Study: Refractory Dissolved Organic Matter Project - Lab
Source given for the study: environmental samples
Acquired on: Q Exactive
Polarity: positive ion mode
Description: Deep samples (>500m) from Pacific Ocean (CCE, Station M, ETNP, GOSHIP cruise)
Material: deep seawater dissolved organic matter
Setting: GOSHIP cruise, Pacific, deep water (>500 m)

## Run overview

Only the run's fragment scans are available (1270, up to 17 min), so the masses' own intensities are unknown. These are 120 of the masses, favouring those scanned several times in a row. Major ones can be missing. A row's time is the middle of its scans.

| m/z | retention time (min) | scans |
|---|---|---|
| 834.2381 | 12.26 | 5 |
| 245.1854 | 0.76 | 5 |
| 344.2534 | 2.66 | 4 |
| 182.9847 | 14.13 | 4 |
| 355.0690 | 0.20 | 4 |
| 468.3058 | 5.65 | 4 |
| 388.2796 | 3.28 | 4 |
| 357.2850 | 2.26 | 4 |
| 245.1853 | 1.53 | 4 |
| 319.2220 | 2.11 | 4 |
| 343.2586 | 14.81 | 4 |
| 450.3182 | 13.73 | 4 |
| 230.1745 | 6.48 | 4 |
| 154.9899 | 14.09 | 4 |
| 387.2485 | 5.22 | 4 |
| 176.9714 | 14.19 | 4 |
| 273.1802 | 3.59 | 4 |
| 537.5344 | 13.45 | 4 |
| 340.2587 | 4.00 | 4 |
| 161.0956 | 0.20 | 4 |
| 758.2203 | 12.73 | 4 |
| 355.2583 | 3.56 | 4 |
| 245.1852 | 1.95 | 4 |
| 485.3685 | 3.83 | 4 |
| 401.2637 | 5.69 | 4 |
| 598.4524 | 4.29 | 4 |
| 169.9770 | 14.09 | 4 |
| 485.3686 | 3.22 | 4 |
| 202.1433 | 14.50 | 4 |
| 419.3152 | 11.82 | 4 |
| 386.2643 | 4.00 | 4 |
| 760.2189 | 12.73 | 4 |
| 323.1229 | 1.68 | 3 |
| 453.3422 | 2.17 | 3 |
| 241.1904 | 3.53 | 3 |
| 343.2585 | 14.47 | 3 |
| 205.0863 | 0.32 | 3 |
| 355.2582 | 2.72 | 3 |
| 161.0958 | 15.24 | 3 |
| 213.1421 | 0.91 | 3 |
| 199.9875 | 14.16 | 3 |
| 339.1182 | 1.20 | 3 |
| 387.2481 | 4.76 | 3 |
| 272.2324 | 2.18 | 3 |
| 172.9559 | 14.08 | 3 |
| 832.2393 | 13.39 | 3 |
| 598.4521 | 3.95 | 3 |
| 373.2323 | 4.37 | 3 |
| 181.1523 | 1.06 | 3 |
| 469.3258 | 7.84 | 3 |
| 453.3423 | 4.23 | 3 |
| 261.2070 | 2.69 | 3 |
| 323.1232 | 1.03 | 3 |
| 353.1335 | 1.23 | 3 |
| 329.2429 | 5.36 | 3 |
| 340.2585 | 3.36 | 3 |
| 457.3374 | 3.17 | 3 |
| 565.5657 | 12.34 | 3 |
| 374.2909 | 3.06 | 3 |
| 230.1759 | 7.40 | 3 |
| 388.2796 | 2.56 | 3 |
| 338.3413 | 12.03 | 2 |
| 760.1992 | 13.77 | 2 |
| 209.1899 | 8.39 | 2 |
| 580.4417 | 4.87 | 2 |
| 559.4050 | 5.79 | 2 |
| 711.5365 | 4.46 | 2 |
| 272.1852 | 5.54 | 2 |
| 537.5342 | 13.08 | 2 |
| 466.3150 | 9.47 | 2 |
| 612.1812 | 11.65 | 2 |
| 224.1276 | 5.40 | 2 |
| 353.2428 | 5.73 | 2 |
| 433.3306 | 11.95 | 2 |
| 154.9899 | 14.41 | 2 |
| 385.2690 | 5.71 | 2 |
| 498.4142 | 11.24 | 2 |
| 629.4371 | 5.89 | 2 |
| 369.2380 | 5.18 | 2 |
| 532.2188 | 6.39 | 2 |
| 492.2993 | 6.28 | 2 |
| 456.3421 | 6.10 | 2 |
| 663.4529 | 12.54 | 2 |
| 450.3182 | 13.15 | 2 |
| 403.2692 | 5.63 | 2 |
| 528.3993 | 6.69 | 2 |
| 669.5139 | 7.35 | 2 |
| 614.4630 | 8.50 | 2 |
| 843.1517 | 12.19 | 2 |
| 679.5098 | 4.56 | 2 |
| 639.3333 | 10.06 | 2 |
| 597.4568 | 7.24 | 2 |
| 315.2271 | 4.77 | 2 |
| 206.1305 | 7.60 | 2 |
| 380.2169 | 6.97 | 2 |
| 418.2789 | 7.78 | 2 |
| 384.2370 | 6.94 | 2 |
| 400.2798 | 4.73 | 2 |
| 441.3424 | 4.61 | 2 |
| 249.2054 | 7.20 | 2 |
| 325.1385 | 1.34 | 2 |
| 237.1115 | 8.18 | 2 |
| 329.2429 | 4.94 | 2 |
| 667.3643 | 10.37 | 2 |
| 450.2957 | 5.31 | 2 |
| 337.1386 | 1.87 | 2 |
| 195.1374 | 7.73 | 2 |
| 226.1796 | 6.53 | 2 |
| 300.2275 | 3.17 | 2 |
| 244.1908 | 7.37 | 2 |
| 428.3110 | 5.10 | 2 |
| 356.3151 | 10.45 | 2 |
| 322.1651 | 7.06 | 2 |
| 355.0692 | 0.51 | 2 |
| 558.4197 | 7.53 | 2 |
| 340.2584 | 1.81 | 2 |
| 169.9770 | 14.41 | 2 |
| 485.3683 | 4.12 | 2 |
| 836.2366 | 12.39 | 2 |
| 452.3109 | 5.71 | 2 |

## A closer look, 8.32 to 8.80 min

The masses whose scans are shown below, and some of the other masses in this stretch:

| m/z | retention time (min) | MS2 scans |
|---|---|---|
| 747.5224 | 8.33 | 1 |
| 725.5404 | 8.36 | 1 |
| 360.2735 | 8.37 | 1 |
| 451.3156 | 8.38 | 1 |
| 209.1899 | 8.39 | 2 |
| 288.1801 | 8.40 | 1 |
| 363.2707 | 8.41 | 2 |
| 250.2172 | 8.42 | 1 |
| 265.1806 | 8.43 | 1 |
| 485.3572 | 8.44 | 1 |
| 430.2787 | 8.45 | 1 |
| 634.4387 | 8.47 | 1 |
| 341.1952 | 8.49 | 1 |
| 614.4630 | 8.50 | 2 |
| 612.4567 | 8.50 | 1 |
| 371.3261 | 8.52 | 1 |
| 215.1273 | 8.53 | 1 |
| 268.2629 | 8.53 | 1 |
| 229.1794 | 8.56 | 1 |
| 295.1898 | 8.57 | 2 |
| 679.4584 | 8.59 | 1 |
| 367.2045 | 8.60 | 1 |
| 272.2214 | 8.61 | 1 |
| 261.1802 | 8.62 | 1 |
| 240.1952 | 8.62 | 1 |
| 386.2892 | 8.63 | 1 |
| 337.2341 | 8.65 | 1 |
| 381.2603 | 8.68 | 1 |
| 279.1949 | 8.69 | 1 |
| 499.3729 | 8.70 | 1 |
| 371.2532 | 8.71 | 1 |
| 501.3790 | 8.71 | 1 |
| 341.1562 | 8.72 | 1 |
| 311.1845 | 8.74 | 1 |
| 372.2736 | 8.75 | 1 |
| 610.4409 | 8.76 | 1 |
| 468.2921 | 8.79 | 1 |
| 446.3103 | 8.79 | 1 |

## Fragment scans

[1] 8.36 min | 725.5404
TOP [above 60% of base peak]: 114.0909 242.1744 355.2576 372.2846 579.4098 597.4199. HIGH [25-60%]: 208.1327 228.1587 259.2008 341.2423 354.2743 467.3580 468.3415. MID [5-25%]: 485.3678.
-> By mass alone: 114.0909 C6H12NO+. Tentative formulas, best first: C39H73N4O8+ 0.14.

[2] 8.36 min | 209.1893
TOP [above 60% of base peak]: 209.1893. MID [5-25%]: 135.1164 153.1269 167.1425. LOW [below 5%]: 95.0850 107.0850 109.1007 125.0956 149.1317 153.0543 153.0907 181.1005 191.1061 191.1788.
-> Ion formula C14H25O+; adduct and structure open. Confidence 1.00. Likely class: Organooxygen compounds.
Fragment ions: m/z 95.0850 C7H11+; m/z 107.0850 C8H11+; m/z 109.1007 C8H13+; m/z 125.0956 C8H13O+ loss of C6H12; m/z 135.1164 C10H15+ loss of C4H10O; m/z 149.1317 C11H17+ loss of C3H8O; m/z 153.1269 C10H17O+ loss of C4H8; m/z 167.1425 C11H19O+ loss of C3H6; m/z 191.1788 C14H23+ loss of H2O; m/z 209.1893 C14H25O+ precursor

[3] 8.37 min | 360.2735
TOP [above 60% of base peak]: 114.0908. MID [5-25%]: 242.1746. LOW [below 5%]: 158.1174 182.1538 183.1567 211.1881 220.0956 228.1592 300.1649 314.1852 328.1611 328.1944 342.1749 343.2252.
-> Best ion formula, uncertain: C19H38NO5+. Confidence 0.79.
Fragment ions: m/z 114.0908 C6H12NO+; m/z 158.1174 C8H16NO2+; m/z 182.1538 C11H20NO+; m/z 242.1746 C13H24NO3+

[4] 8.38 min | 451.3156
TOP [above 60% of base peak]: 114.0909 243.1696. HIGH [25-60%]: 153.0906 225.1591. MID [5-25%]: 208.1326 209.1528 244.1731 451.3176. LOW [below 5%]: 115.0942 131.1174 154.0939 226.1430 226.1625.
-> Tentative formulas, best first: C25H43N2O5+ 0.87. Under C25H43N2O5+: assigned ions: 243.1696 C12H23N2O3+, 225.1591 C12H21N2O2+, 209.1528 C13H21O2+, 208.1326 C12H18NO2+, 153.0906 C9H13O2+, 131.1174 C6H15N2O+, 114.0909 C6H12NO+.

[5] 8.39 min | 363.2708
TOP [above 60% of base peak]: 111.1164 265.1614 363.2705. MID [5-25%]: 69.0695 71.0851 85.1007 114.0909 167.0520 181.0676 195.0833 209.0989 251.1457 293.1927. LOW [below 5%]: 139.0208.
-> Best ion formula, uncertain: C23H39OS+. Confidence 0.75.
Fragment ions: m/z 69.0695 C5H9+; m/z 71.0851 C5H11+; m/z 85.1007 C6H13+; m/z 111.1164 C8H15+; m/z 139.0208 C7H7OS+; m/z 167.0520 C9H11OS+; m/z 181.0676 C10H13OS+; m/z 195.0833 C11H15OS+; m/z 209.0989 C12H17OS+; m/z 251.1457 C15H23OS+; m/z 265.1614 C16H25OS+ loss of C7H14; m/z 293.1927 C18H29OS+ loss of C5H10; m/z 363.2705 C23H39OS+ precursor

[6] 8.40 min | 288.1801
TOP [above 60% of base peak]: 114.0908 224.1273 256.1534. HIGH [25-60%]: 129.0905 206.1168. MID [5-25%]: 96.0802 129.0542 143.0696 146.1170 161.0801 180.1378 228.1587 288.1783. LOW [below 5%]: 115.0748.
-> Ion C14H26NO5+, likely [M+H]+ of C14H25NO5; structure open. Confidence 1.00.
Possible structures for C14H25NO5 [M+H]+ (probability): COC(=O)CCCCCNC(=O)CCCCCC(=O)O (in silico) 0.10; COC(=O)CCCCCNC(=O)CCCCC(=O)OC (in silico) 0.05; other 0.85
Fragment ions: m/z 96.0802 C6H10N+; m/z 114.0908 C6H12NO+; m/z 129.0542 C6H9O3+; m/z 129.0905 C7H13O2+; m/z 143.0696 C7H11O3+; m/z 146.1170 C7H16NO2+; m/z 161.0801 C7H13O4+; m/z 180.1378 C11H18NO+; m/z 206.1168 C12H16NO2+; m/z 224.1273 C12H18NO3+; m/z 228.1587 C12H22NO3+ loss of C2H4O2; m/z 256.1534 C13H22NO4+ loss of CH4O; m/z 288.1783 C14H26NO5+ precursor

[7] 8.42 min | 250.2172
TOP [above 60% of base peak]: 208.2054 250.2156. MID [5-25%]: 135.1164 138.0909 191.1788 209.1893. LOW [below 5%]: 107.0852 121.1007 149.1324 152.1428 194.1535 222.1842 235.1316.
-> Ion formula C16H28NO+; adduct and structure open. Confidence 0.99.
Fragment ions: m/z 135.1164 C10H15+; m/z 138.0909 C8H12NO+; m/z 152.1428 C10H18N+ loss of C6H10O; m/z 191.1788 C14H23+ loss of C2H5NO; m/z 208.2054 C14H26N+ loss of C2H2O; m/z 209.1893 C14H25O+ loss of C2H3N; m/z 250.2156 C16H28NO+ precursor

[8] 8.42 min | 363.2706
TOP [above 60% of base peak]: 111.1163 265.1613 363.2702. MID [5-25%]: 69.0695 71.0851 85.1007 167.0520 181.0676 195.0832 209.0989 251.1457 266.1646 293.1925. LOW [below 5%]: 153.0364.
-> Best ion formula, uncertain: C23H39OS+. Confidence 0.75.
Fragment ions: m/z 69.0695 C5H9+; m/z 71.0851 C5H11+; m/z 85.1007 C6H13+; m/z 111.1163 C8H15+; m/z 153.0364 C8H9OS+; m/z 167.0520 C9H11OS+; m/z 181.0676 C10H13OS+; m/z 195.0832 C11H15OS+; m/z 209.0989 C12H17OS+; m/z 251.1457 C15H23OS+; m/z 265.1613 C16H25OS+ loss of C7H14; m/z 293.1925 C18H29OS+ loss of C5H10; m/z 363.2702 C23H39OS+ precursor

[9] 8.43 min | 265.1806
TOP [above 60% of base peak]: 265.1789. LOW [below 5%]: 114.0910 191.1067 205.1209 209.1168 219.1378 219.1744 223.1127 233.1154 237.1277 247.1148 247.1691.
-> Best ion formula, uncertain: C16H25O3+. Confidence 0.74.
Fragment ions: m/z 191.1067 C12H15O2+ loss of C4H10O; m/z 205.1209 C13H17O2+ loss of C3H8O; m/z 209.1168 C12H17O3+ loss of C4H8; m/z 219.1378 C14H19O2+ loss of C2H6O; m/z 219.1744 C15H23O+ loss of CH2O2; m/z 247.1691 C16H23O2+ loss of H2O; m/z 265.1789 C16H25O3+ precursor

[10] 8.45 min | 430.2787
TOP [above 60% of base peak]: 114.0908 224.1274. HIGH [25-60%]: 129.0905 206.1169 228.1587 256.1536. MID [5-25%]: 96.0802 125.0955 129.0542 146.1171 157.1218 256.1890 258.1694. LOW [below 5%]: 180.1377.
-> Best ion formula, uncertain: C22H40NO7+. Confidence 0.81.
Fragment ions: m/z 96.0802 C6H10N+; m/z 114.0908 C6H12NO+; m/z 125.0955 C8H13O+; m/z 129.0542 C6H9O3+; m/z 129.0905 C7H13O2+; m/z 146.1171 C7H16NO2+; m/z 157.1218 C9H17O2+; m/z 180.1377 C11H18NO+; m/z 206.1169 C12H16NO2+; m/z 224.1274 C12H18NO3+; m/z 228.1587 C12H22NO3+; m/z 256.1536 C13H22NO4+; m/z 256.1890 C14H26NO3+; m/z 258.1694 C13H24NO4+

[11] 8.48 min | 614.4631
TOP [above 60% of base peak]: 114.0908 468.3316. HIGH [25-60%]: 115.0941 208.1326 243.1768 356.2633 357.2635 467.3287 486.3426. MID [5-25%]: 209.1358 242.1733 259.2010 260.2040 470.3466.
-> Best ion formula, uncertain: C33H62N3O7+. The selected precursor is its M+2 isotope peak. Confidence 0.86.

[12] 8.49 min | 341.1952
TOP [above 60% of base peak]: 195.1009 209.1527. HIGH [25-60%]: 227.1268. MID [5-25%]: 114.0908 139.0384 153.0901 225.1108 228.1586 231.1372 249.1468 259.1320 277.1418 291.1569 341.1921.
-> Ion C18H29O6+, likely [M+H]+ of C18H28O6; structure open. Confidence 0.86.
Fragment ions: m/z 139.0384 C7H7O3+; m/z 153.0901 C9H13O2+; m/z 195.1009 C11H15O3+; m/z 209.1527 C13H21O2+; m/z 225.1108 C12H17O4+; m/z 227.1268 C12H19O4+; m/z 231.1372 C15H19O2+; m/z 249.1468 C15H21O3+ loss of C3H8O3; m/z 259.1320 C16H19O3+; m/z 277.1418 C16H21O4+; m/z 291.1569 C17H23O4+; m/z 341.1921 C18H29O6+ precursor

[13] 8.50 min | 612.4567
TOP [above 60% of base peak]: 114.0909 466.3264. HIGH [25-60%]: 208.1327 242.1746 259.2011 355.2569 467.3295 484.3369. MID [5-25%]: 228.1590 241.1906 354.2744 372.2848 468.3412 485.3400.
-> Ion formula C33H62N3O7+; adduct and structure open. Confidence 0.97.
Fragment ions: m/z 114.0909 C6H12NO+; m/z 208.1327 C12H18NO2+; m/z 228.1590 C12H22NO3+; m/z 241.1906 C13H25N2O2+; m/z 242.1746 C13H24NO3+; m/z 259.2011 C13H27N2O3+; m/z 354.2744 C19H36N3O3+; m/z 355.2569 C19H35N2O4+; m/z 372.2848 C19H38N3O4+; m/z 466.3264 C25H44N3O5+; m/z 468.3412 C25H46N3O5+; m/z 484.3369 C25H46N3O6+

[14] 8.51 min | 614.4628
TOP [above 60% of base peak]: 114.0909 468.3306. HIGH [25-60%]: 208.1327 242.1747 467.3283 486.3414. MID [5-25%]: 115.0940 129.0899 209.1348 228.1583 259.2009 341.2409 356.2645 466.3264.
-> Best ion formula, uncertain: C33H62N3O7+. The selected precursor is its M+2 isotope peak. Confidence 0.73.

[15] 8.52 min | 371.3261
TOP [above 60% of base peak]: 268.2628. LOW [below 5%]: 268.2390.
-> Ion formula C21H43N2O3+; adduct and structure open. Confidence 0.99.
Fragment ions: m/z 268.2628 C17H34NO+

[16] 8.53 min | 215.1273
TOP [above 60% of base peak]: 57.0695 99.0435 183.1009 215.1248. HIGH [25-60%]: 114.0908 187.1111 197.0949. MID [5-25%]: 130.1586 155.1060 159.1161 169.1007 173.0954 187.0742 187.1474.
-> Best ion formula, uncertain: C11H19O4+. Confidence 0.51.
Fragment ions: m/z 57.0695 C4H9+; m/z 99.0435 C5H7O2+; m/z 155.1060 C9H15O2+ loss of C2H4O2; m/z 183.1009 C10H15O3+ loss of CH4O; m/z 215.1248 C11H19O4+ precursor

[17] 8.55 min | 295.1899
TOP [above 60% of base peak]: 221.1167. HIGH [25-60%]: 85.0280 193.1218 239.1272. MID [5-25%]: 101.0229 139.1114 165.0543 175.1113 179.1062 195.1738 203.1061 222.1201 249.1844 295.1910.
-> Ion C17H27O4+, likely [M+H]+ of C17H26O4; structure open. Confidence 0.86.
Fragment ions: m/z 85.0280 C4H5O2+; m/z 101.0229 C4H5O3+; m/z 139.1114 C9H15O+; m/z 165.0543 C9H9O3+; m/z 175.1113 C12H15O+; m/z 179.1062 C11H15O2+; m/z 193.1218 C12H17O2+; m/z 195.1738 C13H23O+; m/z 221.1167 C13H17O3+ loss of C4H10O; m/z 239.1272 C13H19O4+ loss of C4H8; m/z 249.1844 C16H25O2+ loss of CH2O2; m/z 295.1910 C17H27O4+ precursor

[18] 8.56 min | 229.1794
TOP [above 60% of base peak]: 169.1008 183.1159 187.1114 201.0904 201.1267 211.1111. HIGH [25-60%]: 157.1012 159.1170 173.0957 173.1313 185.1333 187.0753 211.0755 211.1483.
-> By mass alone: 173.1313 C13H17+.

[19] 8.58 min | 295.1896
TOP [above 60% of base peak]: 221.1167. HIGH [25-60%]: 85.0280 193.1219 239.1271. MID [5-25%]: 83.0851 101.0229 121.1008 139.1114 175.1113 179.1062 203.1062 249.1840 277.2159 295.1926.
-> Ion C17H27O4+, likely [M+H]+ of C17H26O4; structure open. Confidence 0.85.
Fragment ions: m/z 83.0851 C6H11+; m/z 85.0280 C4H5O2+; m/z 101.0229 C4H5O3+; m/z 121.1008 C9H13+; m/z 139.1114 C9H15O+; m/z 175.1113 C12H15O+; m/z 179.1062 C11H15O2+; m/z 193.1219 C12H17O2+; m/z 221.1167 C13H17O3+ loss of C4H10O; m/z 239.1271 C13H19O4+ loss of C4H8; m/z 249.1840 C16H25O2+ loss of CH2O2; m/z 295.1926 C17H27O4+ precursor

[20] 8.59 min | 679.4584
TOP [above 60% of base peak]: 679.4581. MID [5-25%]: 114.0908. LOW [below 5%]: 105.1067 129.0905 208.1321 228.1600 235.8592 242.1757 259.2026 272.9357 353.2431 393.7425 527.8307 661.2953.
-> Best ion formula, uncertain: C33H68NaO12+. This ion alone may not settle the call.

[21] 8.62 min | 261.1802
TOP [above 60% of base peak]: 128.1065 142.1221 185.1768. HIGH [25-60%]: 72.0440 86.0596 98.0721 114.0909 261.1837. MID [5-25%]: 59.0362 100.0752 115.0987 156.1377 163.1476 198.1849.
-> Ion C12H25N2O4+, likely [M+H]+ of C12H24N2O4; structure open. Confidence 0.85.
Fragment ions: m/z 72.0440 C3H6NO+; m/z 86.0596 C4H8NO+; m/z 100.0752 C5H10NO+; m/z 114.0909 C6H12NO+; m/z 128.1065 C7H14NO+; m/z 142.1221 C8H16NO+; m/z 156.1377 C9H18NO+

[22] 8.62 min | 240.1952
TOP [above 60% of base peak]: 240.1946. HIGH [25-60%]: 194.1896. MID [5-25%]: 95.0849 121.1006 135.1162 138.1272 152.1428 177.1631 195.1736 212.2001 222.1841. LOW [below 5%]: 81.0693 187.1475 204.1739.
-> Ion formula C14H26NO2+; adduct and structure open. Confidence 1.00.
Fragment ions: m/z 81.0693 C6H9+; m/z 95.0849 C7H11+; m/z 121.1006 C9H13+; m/z 135.1162 C10H15+; m/z 138.1272 C9H16N+; m/z 152.1428 C10H18N+ loss of C4H8O2; m/z 177.1631 C13H21+ loss of CH5NO2; m/z 187.1475 C14H19+ loss of 2 H2O + NH3; m/z 194.1896 C13H24N+ loss of CH2O2; m/z 195.1736 C13H23O+ loss of CH3NO; m/z 204.1739 C14H22N+ loss of 2 H2O; m/z 212.2001 C13H26NO+ loss of CO; m/z 222.1841 C14H24NO+ loss of H2O; m/z 240.1946 C14H26NO2+ precursor

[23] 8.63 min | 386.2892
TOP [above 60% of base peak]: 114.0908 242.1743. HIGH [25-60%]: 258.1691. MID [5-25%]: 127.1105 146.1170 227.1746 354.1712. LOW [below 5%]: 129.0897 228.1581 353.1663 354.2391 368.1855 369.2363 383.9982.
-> Ion C21H40NO5+, likely [M+H]+ of C21H39NO5; structure open. Confidence 0.81. Likely class: Fatty Acyls.
Fragment ions: m/z 114.0908 C6H12NO+; m/z 127.1105 C8H15O+; m/z 129.0897 C7H13O2+; m/z 146.1170 C7H16NO2+; m/z 228.1581 C12H22NO3+; m/z 242.1743 C13H24NO3+; m/z 258.1691 C13H24NO4+

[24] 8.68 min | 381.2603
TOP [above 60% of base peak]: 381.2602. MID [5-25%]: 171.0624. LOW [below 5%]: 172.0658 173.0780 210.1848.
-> Best ion formula, uncertain: C20H38NaO5+. Confidence 0.67.
Fragment ions: m/z 171.0624 C6H12NaO4+; m/z 173.0780 C6H14NaO4+; m/z 381.2602 C20H38NaO5+ precursor

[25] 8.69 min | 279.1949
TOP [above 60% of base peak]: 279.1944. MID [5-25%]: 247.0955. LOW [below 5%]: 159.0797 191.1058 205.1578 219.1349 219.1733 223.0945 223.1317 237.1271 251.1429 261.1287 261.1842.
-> Best ion formula, uncertain: C17H27O3+.

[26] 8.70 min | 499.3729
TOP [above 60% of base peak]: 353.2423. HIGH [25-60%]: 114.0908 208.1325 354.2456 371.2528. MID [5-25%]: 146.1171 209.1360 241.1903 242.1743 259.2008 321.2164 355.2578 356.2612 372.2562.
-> Ion C27H51N2O6+, likely [M+H]+ of C27H50N2O6; structure open. Confidence 0.83.
Fragment ions: m/z 114.0908 C6H12NO+; m/z 146.1171 C7H16NO2+; m/z 208.1325 C12H18NO2+; m/z 241.1903 C13H25N2O2+; m/z 242.1743 C13H24NO3+; m/z 259.2008 C13H27N2O3+; m/z 353.2423 C19H33N2O4+; m/z 355.2578 C19H35N2O4+; m/z 371.2528 C19H35N2O5+

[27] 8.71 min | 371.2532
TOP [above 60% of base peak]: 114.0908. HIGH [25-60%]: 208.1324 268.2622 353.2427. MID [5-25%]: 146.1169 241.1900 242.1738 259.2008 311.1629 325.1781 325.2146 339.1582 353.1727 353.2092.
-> Best ion formula, uncertain: C19H35N2O5+. Confidence 0.81.
Fragment ions: m/z 114.0908 C6H12NO+; m/z 146.1169 C7H16NO2+; m/z 208.1324 C12H18NO2+; m/z 241.1900 C13H25N2O2+; m/z 242.1738 C13H24NO3+; m/z 259.2008 C13H27N2O3+; m/z 268.2622 C17H34NO+; m/z 353.2427 C19H33N2O4+ loss of H2O

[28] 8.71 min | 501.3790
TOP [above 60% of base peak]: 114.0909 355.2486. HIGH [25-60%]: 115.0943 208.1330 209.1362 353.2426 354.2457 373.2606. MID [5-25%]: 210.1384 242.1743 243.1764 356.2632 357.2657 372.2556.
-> Best ion formula, uncertain: C27H51N2O6+. The selected precursor is its M+2 isotope peak.

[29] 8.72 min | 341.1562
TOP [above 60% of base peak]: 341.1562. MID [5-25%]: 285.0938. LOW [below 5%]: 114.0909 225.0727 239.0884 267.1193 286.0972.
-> Ion C15H26NaO7+, likely [M+Na]+ of C15H26O7; structure open. Confidence 0.97.
Fragment ions: m/z 225.0727 C9H14NaO5+; m/z 239.0884 C10H16NaO5+; m/z 267.1193 C12H20NaO5+ loss of C3H6O2; m/z 285.0938 C11H18NaO7+ loss of C4H8; m/z 341.1562 C15H26NaO7+ precursor

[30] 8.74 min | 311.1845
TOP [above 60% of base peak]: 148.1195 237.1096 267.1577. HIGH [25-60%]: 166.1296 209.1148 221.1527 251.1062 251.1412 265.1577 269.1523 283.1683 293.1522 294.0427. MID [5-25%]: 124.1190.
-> Best ion formula, uncertain: C17H27O5+. This ion alone may not settle the call.

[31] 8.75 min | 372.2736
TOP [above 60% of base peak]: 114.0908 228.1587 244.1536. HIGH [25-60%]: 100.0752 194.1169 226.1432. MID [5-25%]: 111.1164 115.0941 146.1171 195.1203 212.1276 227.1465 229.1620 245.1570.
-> Ion C20H38NO5+, likely [M+H]+ of C20H37NO5; structure open. Confidence 0.73.
Fragment ions: m/z 100.0752 C5H10NO+; m/z 111.1164 C8H15+; m/z 114.0908 C6H12NO+; m/z 146.1171 C7H16NO2+; m/z 194.1169 C11H16NO2+; m/z 212.1276 C11H18NO3+; m/z 226.1432 C12H20NO3+; m/z 228.1587 C12H22NO3+; m/z 244.1536 C12H22NO4+

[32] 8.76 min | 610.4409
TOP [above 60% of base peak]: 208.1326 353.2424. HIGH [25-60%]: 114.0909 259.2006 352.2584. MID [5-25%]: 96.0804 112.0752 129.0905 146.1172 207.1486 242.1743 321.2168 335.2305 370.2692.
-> Best ion formula, uncertain: C33H60N3O7+. Confidence 0.54.
Fragment ions: m/z 96.0804 C6H10N+; m/z 112.0752 C6H10NO+; m/z 114.0909 C6H12NO+; m/z 129.0905 C7H13O2+; m/z 146.1172 C7H16NO2+; m/z 207.1486 C12H19N2O+; m/z 208.1326 C12H18NO2+; m/z 242.1743 C13H24NO3+; m/z 259.2006 C13H27N2O3+; m/z 321.2168 C18H29N2O3+; m/z 335.2305 C19H31N2O3+; m/z 352.2584 C19H34N3O3+; m/z 353.2424 C19H33N2O4+; m/z 370.2692 C19H36N3O4+

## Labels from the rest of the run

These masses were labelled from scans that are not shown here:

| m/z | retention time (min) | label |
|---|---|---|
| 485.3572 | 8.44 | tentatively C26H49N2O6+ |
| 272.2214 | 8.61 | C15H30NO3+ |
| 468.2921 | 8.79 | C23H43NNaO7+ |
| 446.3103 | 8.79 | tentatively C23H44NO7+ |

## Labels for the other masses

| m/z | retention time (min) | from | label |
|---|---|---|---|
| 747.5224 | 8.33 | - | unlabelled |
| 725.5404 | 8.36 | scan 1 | unlabelled |
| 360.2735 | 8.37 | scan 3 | tentatively C19H38NO5+ |
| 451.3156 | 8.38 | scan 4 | unlabelled |
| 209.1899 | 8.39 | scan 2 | C14H25O+ |
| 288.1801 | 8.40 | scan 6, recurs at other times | probably C14H25NO5 [M+H]+ (perhaps background, or a peak's tail) |
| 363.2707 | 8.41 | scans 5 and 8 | tentatively C23H39OS+ |
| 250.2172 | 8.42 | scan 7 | C16H28NO+ |
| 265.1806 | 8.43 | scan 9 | tentatively C16H25O3+ |
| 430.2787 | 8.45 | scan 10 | tentatively C22H40NO7+ |
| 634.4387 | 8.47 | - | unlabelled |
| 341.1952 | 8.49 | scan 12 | probably C18H28O6 [M+H]+ |
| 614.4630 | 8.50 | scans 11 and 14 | perhaps an isotope peak of C33H62N3O7+ |
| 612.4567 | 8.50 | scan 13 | C33H62N3O7+ |
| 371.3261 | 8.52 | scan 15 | C21H43N2O3+ |
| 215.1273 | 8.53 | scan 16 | tentatively C11H19O4+ |
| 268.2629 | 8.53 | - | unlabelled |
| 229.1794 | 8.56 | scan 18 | unlabelled |
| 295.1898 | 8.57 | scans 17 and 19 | probably C17H26O4 [M+H]+ |
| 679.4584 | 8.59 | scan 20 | tentatively C33H68NaO12+ |
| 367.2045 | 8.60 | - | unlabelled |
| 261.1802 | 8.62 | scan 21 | probably C12H24N2O4 [M+H]+ |
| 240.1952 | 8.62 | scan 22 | C14H26NO2+ |
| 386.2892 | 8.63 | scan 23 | probably C21H39NO5 [M+H]+ |
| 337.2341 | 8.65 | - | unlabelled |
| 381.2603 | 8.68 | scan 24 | tentatively C20H38NaO5+ |
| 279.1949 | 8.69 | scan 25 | tentatively C17H27O3+ |
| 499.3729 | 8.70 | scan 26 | probably C27H50N2O6 [M+H]+ |
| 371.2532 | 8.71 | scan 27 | tentatively C19H35N2O5+ |
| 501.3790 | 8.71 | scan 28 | perhaps an isotope peak of C27H51N2O6+ |
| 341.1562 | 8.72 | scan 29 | probably C15H26O7 [M+Na]+ |
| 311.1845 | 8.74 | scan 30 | tentatively C17H27O5+ |
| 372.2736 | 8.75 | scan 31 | probably C20H37NO5 [M+H]+ |
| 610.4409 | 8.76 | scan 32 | tentatively C33H60N3O7+ |